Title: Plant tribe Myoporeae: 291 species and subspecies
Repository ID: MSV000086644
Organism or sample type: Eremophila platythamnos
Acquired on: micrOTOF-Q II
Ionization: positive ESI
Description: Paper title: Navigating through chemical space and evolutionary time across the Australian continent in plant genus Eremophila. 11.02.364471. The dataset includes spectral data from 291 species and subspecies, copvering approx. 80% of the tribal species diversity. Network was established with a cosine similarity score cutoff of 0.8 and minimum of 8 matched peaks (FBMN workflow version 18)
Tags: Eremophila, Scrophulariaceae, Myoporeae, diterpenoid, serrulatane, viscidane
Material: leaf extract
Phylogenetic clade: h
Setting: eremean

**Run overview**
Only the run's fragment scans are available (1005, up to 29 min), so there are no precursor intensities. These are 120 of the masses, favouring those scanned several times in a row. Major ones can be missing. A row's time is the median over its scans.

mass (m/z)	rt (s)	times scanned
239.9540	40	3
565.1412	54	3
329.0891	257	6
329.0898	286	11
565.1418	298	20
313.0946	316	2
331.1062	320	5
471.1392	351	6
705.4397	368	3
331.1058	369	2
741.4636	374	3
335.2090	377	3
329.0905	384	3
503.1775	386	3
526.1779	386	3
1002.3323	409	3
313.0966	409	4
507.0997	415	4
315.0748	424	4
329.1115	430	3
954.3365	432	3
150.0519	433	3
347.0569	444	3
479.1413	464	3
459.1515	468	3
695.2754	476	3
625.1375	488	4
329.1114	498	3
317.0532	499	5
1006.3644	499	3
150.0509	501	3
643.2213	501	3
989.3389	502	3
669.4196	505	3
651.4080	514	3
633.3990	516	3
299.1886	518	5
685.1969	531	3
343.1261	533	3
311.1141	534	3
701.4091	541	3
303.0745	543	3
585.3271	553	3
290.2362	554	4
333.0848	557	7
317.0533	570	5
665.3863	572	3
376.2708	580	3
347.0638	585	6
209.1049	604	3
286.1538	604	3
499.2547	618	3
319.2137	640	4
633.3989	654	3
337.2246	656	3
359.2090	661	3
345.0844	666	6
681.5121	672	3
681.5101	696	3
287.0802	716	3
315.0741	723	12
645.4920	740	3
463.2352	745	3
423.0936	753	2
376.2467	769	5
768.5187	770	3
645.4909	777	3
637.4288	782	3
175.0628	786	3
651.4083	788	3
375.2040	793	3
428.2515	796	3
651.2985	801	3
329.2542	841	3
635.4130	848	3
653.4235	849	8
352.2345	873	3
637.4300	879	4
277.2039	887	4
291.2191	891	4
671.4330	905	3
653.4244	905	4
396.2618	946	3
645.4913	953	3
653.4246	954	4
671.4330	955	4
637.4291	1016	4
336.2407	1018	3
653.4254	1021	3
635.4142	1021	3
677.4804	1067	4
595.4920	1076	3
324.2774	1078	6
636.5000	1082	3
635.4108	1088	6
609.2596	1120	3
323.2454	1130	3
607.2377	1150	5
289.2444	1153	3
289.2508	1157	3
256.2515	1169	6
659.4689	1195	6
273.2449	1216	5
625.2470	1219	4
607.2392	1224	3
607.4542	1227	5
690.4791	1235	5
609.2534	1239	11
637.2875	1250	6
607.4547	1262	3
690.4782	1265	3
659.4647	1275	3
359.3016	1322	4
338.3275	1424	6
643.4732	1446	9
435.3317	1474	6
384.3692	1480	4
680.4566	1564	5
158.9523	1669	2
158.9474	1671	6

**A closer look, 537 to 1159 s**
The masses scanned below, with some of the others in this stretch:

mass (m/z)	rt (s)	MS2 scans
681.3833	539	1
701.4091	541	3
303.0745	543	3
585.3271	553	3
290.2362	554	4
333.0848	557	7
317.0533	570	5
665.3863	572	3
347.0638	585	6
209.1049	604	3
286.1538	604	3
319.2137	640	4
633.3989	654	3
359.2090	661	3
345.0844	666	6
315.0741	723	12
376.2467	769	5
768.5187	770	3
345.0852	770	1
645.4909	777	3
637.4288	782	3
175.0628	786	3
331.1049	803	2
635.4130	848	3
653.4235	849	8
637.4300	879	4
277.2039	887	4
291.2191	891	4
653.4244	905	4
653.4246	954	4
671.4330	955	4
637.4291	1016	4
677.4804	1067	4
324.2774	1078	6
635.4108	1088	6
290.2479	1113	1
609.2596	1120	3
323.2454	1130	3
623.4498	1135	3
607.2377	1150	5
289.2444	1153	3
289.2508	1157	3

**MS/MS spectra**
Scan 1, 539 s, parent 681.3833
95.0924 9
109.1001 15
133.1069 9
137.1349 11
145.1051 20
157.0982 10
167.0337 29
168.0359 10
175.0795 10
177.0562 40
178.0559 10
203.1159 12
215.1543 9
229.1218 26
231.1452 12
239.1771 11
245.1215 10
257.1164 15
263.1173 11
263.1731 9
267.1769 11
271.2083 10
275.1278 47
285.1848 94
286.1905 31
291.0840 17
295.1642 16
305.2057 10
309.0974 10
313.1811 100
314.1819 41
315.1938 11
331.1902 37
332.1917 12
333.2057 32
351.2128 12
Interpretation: Fragment formulas: 333.2057 C20H29O4+, 331.1902 C20H27O4+, 313.1811 C20H25O3+, 285.1848 C19H25O2+, 275.1278 C16H19O4+, 177.0562 C10H9O3+. Ion formula probably C36H57O12+.

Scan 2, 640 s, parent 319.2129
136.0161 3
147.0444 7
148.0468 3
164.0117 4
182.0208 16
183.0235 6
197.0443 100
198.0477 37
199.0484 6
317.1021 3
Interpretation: Probably not a sample metabolite as such: calcium adduct ion, CaC15H35O4+.

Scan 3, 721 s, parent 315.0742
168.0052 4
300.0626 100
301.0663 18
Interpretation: Reads as metal adduct ion.

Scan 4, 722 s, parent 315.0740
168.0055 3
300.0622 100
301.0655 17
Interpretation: Reads as metal adduct ion.

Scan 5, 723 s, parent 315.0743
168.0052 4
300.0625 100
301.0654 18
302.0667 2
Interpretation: Reads as metal adduct ion.

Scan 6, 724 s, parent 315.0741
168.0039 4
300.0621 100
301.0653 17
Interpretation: Reads as metal adduct ion.

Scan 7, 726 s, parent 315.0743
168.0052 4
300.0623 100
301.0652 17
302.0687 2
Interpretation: Reads as metal adduct ion.

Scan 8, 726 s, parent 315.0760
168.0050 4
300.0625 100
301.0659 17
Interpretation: Reads as metal adduct ion.

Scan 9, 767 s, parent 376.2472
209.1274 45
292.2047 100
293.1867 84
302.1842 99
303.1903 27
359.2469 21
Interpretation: Ion formula probably C22H34NO4+. This scan alone may not settle the call.

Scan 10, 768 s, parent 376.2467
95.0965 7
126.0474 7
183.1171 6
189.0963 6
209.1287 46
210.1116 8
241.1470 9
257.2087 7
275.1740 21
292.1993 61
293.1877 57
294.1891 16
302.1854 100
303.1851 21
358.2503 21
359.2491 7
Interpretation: Ion formula probably C22H34NO4+. This scan alone may not settle the call.

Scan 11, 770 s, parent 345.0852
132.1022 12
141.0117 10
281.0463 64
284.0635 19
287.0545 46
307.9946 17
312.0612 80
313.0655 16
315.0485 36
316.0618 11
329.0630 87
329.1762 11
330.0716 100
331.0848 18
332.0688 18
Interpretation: Reads as metal adduct ion.

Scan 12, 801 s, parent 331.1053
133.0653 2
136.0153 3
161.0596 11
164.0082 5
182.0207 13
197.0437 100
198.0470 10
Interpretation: Reads as metal adduct ion.

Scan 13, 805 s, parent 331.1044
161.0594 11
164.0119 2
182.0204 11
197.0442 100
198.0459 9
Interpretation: Reads as metal adduct ion.

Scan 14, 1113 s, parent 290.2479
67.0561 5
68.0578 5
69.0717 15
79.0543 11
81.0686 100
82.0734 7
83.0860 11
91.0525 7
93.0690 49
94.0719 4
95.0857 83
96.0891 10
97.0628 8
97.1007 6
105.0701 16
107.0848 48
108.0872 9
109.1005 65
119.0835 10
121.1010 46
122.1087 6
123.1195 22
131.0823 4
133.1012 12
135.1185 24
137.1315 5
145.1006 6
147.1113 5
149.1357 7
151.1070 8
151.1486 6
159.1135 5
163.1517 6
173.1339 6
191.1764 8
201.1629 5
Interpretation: Fragment formulas: 95.0857 C7H11+, 81.0686 C6H9+. Ion formula probably C19H32NO+.

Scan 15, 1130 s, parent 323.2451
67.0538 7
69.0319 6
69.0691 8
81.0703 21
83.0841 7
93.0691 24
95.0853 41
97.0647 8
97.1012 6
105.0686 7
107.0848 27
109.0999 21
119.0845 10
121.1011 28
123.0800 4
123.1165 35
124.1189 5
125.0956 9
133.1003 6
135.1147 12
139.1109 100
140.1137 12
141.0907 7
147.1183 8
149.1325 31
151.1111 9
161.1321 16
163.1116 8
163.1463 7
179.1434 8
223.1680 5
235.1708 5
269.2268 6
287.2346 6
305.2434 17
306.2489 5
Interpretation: Ion formula probably C16H35O6+. This spectrum alone may not be enough to confirm it.

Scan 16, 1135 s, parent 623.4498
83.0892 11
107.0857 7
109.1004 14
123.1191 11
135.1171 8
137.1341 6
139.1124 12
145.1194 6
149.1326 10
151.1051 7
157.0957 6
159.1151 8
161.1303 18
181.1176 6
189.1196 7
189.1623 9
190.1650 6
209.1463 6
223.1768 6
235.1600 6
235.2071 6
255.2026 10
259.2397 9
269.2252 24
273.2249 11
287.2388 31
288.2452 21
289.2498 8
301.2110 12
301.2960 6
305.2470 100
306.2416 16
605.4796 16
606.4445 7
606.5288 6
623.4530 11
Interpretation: Assigned ions: 305.2470 C20H33O2+, 287.2388 C20H31O+, 269.2252 C20H29+, 109.1004 C8H13+. Ion formula probably C36H63O8+.

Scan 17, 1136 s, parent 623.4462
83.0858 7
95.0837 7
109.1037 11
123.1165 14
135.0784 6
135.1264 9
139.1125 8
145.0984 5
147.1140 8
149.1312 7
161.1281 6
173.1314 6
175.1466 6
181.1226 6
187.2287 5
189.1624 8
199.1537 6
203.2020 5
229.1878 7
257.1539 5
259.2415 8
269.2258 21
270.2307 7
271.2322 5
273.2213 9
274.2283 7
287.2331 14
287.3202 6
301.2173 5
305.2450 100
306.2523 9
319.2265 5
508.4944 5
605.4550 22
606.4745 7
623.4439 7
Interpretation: Ion formula probably C36H63O8+. This scan alone may not settle the call.

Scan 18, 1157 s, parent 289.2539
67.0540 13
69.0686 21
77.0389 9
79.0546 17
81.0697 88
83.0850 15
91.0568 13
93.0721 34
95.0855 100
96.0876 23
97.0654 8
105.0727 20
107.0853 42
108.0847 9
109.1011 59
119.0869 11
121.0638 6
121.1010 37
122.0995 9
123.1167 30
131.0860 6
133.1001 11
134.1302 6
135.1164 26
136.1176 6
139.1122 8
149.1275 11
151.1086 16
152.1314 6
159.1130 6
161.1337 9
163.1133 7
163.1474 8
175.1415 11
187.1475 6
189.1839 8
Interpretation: Assigned product ions: 95.0855 C7H11+, 81.0697 C6H9+. Ion formula probably C20H33O+.

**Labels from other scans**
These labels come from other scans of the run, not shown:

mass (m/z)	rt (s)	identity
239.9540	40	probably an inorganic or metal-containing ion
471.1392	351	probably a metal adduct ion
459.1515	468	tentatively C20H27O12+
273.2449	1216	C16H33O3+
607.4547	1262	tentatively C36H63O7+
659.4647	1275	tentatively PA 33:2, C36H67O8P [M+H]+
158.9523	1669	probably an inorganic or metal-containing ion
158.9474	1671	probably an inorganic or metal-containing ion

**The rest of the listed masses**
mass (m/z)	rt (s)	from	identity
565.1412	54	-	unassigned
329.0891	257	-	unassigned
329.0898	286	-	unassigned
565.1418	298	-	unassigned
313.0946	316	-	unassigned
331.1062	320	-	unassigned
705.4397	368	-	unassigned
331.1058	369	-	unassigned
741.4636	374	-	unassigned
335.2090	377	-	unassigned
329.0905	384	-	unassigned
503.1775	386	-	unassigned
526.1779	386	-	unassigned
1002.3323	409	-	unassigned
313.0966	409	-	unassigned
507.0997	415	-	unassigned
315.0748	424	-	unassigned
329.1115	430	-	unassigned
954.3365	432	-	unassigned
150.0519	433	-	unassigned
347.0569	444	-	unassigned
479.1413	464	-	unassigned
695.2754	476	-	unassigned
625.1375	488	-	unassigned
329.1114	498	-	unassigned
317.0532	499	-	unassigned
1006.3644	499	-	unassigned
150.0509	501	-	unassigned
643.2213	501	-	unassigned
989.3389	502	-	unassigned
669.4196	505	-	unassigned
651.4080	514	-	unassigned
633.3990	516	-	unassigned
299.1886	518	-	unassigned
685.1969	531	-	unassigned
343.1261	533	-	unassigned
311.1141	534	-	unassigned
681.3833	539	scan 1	tentatively C36H57O12+
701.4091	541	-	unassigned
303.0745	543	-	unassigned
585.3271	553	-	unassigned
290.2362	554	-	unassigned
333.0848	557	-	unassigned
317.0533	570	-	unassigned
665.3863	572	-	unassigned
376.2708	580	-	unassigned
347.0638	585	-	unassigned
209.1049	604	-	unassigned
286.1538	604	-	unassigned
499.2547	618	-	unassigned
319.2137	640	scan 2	probably a calcium adduct ion
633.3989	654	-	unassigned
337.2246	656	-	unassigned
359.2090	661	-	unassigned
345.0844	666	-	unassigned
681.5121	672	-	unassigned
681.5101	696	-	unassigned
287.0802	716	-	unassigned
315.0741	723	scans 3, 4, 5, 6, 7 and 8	probably a metal adduct ion
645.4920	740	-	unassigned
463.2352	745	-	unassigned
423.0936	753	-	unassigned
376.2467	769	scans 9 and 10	tentatively C22H34NO4+
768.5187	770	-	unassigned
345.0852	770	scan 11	probably a metal adduct ion
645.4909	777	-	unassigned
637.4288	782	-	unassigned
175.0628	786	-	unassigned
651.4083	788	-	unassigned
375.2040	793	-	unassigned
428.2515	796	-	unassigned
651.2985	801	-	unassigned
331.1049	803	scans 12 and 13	probably a metal adduct ion
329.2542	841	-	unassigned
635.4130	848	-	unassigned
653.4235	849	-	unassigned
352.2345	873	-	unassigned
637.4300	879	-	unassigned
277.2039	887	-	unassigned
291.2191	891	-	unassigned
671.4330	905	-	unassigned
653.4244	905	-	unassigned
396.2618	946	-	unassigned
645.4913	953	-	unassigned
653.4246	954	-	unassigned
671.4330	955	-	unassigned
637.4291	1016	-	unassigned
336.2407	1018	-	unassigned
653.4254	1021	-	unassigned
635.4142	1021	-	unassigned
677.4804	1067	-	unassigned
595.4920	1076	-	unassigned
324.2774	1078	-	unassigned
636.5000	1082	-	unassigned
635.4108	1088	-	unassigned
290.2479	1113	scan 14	tentatively C19H32NO+
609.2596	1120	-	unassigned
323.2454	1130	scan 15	tentatively C16H35O6+
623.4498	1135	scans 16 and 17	tentatively C36H63O8+
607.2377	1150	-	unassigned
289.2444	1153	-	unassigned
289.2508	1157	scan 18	tentatively C20H33O+
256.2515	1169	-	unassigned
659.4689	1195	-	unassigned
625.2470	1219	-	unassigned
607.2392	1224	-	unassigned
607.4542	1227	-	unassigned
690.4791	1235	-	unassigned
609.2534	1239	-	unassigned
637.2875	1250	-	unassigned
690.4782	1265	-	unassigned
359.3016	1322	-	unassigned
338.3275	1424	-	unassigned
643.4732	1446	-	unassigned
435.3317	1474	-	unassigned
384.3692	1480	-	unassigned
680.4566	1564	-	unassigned